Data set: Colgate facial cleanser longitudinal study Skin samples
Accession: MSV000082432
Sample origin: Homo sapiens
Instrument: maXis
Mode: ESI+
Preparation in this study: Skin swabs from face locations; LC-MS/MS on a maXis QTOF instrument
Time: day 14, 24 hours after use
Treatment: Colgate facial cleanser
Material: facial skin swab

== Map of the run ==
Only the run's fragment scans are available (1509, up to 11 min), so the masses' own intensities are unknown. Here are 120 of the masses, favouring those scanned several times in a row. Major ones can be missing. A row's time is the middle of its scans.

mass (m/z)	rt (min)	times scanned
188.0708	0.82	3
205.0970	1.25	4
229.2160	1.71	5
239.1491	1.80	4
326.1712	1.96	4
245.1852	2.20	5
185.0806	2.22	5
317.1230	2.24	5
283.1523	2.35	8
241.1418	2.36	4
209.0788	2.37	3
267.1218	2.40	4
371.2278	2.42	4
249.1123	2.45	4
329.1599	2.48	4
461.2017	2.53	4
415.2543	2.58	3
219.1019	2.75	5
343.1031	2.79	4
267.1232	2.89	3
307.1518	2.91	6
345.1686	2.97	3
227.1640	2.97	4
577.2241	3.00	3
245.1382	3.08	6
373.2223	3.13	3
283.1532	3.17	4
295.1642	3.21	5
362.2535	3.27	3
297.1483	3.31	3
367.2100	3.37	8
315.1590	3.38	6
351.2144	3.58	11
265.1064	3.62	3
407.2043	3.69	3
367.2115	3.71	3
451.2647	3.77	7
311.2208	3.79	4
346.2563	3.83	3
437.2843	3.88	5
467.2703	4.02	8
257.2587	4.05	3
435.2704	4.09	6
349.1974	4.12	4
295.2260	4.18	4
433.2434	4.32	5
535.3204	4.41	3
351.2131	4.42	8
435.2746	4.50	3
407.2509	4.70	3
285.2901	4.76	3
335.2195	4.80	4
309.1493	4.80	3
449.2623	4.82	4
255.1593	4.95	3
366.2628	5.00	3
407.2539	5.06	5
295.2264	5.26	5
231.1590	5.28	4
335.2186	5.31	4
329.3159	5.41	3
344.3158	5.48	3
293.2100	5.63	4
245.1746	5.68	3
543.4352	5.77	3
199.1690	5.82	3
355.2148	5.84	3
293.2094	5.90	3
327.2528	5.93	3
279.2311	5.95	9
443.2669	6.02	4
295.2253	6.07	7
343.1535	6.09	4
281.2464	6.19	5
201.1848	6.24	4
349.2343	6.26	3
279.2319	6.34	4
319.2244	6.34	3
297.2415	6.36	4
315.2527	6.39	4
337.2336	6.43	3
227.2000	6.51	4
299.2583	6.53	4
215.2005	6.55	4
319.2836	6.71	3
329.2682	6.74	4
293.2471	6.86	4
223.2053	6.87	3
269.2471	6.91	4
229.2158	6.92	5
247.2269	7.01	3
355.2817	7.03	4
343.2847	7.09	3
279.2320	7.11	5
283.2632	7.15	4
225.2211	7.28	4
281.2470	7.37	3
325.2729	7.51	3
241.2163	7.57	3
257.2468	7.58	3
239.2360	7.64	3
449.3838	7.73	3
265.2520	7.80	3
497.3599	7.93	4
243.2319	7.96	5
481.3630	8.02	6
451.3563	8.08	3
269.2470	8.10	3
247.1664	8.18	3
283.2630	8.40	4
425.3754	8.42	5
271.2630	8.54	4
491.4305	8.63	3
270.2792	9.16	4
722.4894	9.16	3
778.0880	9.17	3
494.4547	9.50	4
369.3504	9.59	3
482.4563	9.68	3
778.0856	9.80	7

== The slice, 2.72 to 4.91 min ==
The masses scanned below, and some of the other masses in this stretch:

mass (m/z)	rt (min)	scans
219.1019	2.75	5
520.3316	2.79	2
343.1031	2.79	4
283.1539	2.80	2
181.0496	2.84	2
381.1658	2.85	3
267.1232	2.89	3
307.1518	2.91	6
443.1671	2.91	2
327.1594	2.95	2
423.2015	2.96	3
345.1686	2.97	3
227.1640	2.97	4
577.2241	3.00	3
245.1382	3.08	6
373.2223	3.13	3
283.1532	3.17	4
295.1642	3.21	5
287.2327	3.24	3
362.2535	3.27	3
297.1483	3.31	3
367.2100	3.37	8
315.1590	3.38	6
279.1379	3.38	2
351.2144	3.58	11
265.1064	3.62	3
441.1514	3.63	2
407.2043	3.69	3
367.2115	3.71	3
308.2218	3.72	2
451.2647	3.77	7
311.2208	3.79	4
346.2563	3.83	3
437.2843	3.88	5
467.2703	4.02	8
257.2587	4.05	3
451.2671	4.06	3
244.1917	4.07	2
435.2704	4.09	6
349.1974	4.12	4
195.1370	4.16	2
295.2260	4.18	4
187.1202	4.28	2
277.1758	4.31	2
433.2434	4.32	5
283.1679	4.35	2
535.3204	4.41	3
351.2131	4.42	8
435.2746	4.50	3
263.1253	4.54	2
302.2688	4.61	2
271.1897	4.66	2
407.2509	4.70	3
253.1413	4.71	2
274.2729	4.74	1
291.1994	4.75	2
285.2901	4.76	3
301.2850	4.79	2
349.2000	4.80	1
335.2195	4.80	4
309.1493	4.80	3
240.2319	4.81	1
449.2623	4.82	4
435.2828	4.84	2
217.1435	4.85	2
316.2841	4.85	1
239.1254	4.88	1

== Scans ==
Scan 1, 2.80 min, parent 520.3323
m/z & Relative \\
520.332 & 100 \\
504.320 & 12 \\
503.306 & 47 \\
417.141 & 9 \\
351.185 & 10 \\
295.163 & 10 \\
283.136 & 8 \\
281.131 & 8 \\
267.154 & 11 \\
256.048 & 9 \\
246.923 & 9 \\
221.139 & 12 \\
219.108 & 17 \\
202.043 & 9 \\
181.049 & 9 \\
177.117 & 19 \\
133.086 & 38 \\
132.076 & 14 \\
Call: Likely undecaethylene glycol, OCCOCCOCCOCCOCCOCCOCCOCCOCCOCCOCCO (C22H46O12, [M+NH4]+).

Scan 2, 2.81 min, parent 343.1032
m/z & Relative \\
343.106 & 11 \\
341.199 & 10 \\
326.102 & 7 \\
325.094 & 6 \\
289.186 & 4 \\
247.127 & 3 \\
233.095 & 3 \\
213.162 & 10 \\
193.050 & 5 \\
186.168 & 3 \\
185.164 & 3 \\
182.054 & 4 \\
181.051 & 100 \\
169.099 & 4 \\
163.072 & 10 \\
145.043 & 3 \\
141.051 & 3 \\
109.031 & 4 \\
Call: Ion formula probably C15H19O9+. This scan alone may not settle the call.

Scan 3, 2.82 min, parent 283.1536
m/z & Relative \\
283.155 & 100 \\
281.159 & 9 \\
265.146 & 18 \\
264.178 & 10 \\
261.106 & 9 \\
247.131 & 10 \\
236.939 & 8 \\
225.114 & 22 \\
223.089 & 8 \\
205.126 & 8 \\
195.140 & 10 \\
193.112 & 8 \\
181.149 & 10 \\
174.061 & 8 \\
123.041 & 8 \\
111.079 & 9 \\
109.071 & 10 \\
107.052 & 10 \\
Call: Ion formula probably C15H23O5+. This scan alone may not settle the call.

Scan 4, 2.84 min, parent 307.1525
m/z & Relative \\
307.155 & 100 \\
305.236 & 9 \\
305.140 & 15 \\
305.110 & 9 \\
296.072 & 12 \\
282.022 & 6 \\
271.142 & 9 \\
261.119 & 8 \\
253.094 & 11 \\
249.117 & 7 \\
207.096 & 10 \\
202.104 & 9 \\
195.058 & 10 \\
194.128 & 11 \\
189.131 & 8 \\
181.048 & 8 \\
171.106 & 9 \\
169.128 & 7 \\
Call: Ion formula probably C17H23O5+. This scan alone may not settle the call.

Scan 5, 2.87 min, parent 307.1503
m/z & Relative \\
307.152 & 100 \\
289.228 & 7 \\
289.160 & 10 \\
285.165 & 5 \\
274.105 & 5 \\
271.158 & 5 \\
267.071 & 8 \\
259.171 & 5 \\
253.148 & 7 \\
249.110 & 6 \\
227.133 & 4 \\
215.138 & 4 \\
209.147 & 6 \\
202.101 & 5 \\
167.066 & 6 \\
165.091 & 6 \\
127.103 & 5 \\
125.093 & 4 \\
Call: Ion formula probably C15H24NaO5+. This scan alone may not settle the call.

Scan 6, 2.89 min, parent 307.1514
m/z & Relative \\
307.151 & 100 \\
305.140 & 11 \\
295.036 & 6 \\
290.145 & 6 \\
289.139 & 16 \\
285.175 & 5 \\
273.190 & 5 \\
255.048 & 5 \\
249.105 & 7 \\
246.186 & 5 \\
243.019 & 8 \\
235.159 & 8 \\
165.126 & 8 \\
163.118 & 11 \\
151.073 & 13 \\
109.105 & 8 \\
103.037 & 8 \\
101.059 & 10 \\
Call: Ion formula probably C15H24NaO5+. This scan alone may not settle the call.

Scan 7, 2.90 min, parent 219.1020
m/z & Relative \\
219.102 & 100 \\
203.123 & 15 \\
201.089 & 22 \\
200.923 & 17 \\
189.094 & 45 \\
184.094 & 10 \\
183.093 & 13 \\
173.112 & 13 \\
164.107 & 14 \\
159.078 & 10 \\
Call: Composition C13H15O3+; not identified further. This scan alone may not settle the call.

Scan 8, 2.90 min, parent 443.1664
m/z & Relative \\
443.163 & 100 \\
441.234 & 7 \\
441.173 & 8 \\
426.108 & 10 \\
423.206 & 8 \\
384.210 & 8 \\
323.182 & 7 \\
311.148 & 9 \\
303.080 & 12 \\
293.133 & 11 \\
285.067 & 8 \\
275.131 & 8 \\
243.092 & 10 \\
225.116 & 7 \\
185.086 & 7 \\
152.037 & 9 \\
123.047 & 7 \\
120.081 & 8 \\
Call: By mass alone: 120.081 C8H10N+. Formula candidates: C23H28ClN4OS+ 0.13. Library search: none.

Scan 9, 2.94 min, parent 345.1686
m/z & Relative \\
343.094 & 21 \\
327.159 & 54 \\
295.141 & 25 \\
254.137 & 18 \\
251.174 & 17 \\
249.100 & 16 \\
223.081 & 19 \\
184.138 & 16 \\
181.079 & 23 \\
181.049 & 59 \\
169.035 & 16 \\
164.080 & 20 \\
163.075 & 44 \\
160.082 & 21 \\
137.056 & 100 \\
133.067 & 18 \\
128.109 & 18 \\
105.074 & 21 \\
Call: Composition C20H25O5+; not identified further. This scan alone may not settle the call. Some main peaks are unassigned, so the spectrum may be mixed.

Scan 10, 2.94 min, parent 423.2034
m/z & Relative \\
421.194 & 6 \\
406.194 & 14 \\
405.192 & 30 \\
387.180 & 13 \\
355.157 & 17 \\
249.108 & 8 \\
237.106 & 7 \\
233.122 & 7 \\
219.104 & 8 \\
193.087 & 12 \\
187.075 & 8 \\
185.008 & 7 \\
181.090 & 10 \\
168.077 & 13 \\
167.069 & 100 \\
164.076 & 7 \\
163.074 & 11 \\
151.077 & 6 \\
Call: Ion C22H31O8+, likely [M+H]+ of C22H30O8; structure open. This scan alone may not settle the call.
Annotated peaks:
- 167.069: C9H11O3+
- 185.008: C7H5O6+
- 187.075: C12H11O2+
- 387.180: C22H27O6+
- 405.192: C22H29O7+
Possible structures for C22H30O8 [M+H]+ (probability):
- 5,5'-Dimethoxysecoisolariciresinol, COc1cc(CC(CO)C(CO)Cc2cc(OC)c(O)c(OC)c2)cc(OC)c1O, p=21%
- not listed, p=79%

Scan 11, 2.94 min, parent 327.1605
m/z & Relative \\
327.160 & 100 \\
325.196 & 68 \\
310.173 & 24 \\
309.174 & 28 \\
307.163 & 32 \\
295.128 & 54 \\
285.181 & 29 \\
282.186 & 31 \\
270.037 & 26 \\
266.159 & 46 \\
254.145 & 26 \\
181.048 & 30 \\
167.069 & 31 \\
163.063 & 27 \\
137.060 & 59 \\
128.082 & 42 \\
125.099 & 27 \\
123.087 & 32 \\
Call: Composition C20H23O4+; not identified further. This scan alone may not settle the call. Some main peaks are unassigned, so the spectrum may be mixed.

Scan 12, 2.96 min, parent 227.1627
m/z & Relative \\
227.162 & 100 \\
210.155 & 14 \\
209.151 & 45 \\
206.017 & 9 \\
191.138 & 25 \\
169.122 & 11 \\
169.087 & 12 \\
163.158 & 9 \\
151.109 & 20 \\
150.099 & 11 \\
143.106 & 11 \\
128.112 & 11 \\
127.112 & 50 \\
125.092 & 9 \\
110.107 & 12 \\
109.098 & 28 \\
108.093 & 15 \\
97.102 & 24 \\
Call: Ion formula probably C13H23O3+.

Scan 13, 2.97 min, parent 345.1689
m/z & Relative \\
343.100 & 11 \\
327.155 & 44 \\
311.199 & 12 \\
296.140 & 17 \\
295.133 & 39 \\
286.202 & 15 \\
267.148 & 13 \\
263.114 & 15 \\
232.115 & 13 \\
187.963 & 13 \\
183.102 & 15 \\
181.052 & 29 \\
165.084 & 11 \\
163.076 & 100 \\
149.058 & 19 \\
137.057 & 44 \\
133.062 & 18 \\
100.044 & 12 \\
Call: Composition C20H25O5+; not identified further. Some main peaks are unassigned, so the spectrum may be mixed.

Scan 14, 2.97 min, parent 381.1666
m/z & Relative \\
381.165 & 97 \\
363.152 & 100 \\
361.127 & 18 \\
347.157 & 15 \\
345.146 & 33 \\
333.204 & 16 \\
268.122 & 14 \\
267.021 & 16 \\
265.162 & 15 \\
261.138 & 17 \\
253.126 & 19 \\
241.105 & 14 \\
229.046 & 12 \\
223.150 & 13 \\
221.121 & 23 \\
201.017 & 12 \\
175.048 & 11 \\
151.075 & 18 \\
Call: Ion formula probably C21H26NaO5+.

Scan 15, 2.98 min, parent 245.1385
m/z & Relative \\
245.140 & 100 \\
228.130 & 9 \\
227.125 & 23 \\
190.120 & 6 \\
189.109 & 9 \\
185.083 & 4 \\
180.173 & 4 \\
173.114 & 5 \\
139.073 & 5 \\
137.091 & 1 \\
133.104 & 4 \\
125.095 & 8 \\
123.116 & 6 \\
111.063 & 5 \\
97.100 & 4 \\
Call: Ion formula probably C12H21O5+. This scan alone may not settle the call.

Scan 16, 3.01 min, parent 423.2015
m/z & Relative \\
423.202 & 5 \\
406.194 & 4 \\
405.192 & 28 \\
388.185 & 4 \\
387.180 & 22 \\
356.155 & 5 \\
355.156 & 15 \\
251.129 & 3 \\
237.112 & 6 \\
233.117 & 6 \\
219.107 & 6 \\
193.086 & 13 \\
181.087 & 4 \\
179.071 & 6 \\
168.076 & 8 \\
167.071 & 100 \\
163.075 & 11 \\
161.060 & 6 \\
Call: [M+H]+ of C22H30O8; best candidate, uncertain: 5,5'-Dimethoxysecoisolariciresinol, COc1cc(CC(CO)C(CO)Cc2cc(OC)c(O)c(OC)c2)cc(OC)c1O. Class: Dibenzylbutane lignans.
Annotated peaks:
- 161.060: C10H9O2+
- 163.075: C10H11O2+
- 167.071: C9H11O3+
- 179.071: C10H11O3+
- 193.086: C11H13O3+
- 233.117: C14H17O3+
- 237.112: C13H17O4+
- 355.156: C21H23O5+
- 387.180: C22H27O6+
- 405.192: C22H29O7+
- 423.202: precursor
Possible structures for C22H30O8 [M+H]+ (probability):
- 5,5'-Dimethoxysecoisolariciresinol, COc1cc(CC(CO)C(CO)Cc2cc(OC)c(O)c(OC)c2)cc(OC)c1O, p=57%
- not listed, p=43%

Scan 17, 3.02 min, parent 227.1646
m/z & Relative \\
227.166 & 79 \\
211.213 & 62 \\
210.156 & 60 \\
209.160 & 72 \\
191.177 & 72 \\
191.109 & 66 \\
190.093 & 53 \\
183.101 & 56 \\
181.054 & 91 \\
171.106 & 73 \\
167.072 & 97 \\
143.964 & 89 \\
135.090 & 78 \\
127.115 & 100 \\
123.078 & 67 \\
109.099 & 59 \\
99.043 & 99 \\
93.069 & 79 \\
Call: Composition C13H23O3+; not identified further. This scan alone may not settle the call. Some main peaks are unassigned, so the spectrum may be mixed.

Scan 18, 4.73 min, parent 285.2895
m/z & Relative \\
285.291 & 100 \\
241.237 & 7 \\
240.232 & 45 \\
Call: Likely N-[3-(Dimethylamino)propyl]dodecanamide, CCCCCCCCCCCC(=O)NCCCN(C)C or a close isomer (C17H36N2O, [M+H]+). Class: Fatty Acyls.
Annotated peaks:
- 240.232: C15H30NO+
- 285.291: precursor

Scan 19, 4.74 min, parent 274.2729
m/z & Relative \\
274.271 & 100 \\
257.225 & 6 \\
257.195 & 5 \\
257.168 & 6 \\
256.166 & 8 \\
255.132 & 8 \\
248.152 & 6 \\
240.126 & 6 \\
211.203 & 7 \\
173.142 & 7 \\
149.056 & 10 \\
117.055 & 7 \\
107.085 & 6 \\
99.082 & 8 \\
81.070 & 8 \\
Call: Ion formula probably C16H36NO2+. This scan alone may not settle the call.

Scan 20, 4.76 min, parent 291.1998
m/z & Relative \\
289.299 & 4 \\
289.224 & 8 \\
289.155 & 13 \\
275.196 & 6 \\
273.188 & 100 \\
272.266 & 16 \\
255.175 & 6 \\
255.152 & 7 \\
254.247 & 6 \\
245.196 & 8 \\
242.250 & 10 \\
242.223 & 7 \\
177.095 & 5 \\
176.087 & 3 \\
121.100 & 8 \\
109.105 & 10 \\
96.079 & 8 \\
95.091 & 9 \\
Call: Ion C15H31O3S+, likely [M+H]+ of C15H30O3S; structure open. This scan alone may not settle the call.
Annotated peaks:
- 121.100: C9H13+
- 177.095: C8H17O2S+
- 273.188: C15H29O2S+

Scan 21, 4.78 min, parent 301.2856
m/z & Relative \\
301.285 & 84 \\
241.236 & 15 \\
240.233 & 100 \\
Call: Likely lauramidopropyl dimethylamine oxide, CCCCCCCCCCCC(=O)NCCC[N+](C)(C)[O-] or a close isomer (C17H36N2O2, [M+H]+). Class: Fatty Acyls.
Annotated peaks:
- 240.233: C15H30NO+
- 301.285: precursor

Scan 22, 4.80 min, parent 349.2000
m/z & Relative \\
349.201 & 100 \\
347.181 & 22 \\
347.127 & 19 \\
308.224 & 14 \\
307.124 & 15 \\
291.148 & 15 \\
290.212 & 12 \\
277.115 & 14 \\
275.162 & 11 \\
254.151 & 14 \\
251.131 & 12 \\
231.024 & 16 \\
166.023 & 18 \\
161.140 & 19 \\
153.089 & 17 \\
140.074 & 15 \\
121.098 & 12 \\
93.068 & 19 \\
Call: Ion formula probably C18H30NaO5+. This ion alone may not settle the call.

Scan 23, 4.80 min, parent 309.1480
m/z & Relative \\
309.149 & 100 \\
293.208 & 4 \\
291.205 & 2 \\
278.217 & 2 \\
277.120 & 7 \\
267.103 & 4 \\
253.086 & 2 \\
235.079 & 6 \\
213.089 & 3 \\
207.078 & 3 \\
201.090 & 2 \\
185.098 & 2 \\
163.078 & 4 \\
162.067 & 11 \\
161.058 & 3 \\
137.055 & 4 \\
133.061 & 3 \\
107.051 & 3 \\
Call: Ion formula probably C20H21O3+.

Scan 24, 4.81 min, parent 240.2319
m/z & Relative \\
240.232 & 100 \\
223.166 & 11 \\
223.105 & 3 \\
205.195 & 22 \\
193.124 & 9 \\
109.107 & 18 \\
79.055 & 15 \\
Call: Ion formula probably C15H30NO+. Possibly formed in the source.

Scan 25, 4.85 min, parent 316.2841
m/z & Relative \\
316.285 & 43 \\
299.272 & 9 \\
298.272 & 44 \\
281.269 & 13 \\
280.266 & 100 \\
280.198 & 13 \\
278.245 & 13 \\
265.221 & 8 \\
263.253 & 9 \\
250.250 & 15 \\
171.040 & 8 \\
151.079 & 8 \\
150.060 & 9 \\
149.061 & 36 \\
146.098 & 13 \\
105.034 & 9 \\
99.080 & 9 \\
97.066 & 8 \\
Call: Composition C18H38NO3+; not identified further. This scan alone may not settle the call.

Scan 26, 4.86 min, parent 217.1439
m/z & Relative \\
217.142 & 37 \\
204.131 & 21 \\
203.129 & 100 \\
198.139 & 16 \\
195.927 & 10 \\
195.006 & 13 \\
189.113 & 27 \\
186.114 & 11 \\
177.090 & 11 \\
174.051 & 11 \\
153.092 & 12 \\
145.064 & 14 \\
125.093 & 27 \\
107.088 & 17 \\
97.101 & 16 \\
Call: Composition C11H21O4+; not identified further. This scan alone may not settle the call.

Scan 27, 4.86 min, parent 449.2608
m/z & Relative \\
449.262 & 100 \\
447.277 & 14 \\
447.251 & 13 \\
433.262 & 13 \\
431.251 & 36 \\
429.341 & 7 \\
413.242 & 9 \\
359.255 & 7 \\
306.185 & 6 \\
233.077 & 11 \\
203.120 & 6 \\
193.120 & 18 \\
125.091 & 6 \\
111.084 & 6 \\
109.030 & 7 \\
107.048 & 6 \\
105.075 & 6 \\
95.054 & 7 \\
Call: Losses from the precursor: H2O to 431.251, 2 H2O to 413.242. No formula scored well. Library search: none.

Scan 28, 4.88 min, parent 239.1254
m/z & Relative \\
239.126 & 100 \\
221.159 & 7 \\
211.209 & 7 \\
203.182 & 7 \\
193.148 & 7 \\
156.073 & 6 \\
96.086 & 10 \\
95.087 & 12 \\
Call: Ion formula probably C11H20NaO4+. This scan alone may not settle the call.

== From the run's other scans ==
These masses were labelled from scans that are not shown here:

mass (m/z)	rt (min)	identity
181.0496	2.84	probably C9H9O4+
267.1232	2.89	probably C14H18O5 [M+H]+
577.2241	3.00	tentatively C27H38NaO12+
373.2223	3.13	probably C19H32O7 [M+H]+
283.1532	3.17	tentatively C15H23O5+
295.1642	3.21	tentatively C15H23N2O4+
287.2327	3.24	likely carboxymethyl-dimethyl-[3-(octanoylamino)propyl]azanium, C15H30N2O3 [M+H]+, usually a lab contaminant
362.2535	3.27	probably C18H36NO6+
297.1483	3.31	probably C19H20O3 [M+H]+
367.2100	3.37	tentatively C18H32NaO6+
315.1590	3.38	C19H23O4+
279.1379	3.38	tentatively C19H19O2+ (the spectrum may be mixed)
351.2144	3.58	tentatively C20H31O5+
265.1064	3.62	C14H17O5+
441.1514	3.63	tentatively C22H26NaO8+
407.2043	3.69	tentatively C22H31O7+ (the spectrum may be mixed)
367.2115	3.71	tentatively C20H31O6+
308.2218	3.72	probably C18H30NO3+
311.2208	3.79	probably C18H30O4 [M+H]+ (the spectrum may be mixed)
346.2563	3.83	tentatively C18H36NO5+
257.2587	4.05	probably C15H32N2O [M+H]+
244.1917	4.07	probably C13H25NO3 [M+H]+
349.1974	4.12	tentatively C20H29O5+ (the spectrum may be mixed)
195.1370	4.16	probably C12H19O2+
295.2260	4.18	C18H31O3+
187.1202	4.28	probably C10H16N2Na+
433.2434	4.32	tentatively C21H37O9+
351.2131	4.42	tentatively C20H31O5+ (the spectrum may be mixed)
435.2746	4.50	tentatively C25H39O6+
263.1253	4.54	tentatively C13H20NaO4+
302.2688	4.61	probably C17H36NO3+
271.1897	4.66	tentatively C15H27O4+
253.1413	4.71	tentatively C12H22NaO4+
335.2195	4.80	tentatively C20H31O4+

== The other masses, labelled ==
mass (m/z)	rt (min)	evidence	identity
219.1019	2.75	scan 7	probably C13H15O3+
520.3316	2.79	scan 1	likely undecaethylene glycol, C22H46O12 [M+NH4]+, usually a lab contaminant
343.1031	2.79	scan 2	tentatively C15H19O9+
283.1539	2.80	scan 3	tentatively C15H23O5+
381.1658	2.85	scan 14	tentatively C21H26NaO5+
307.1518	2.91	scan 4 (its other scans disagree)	tentatively C17H23O5+
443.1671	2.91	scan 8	unassigned
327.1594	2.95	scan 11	probably C20H23O4+ (the spectrum may be mixed)
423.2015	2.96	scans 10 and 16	tentatively 5,5'-Dimethoxysecoisolariciresinol, C22H30O8 [M+H]+
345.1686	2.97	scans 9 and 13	probably C20H25O5+ (the spectrum may be mixed)
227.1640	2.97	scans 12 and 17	tentatively C13H23O3+
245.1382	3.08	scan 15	tentatively C12H21O5+
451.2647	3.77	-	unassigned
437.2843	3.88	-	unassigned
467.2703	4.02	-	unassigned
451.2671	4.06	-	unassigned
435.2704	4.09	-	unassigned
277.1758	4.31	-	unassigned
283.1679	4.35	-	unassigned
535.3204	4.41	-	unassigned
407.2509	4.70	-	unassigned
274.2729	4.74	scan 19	tentatively C16H36NO2+
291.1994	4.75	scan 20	probably C15H30O3S [M+H]+
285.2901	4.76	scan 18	likely N-[3-(Dimethylamino)propyl]dodecanamide or an isomer, C17H36N2O [M+H]+, usually a lab contaminant
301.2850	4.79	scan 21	likely lauramidopropyl dimethylamine oxide or an isomer, C17H36N2O2 [M+H]+, usually a lab contaminant
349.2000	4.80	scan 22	tentatively C18H30NaO5+
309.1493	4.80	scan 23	tentatively C20H21O3+
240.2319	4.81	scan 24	tentatively C15H30NO+
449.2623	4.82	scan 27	unassigned
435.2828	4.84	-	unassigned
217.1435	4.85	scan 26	probably C11H21O4+
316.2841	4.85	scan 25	probably C18H38NO3+
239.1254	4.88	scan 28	tentatively C11H20NaO4+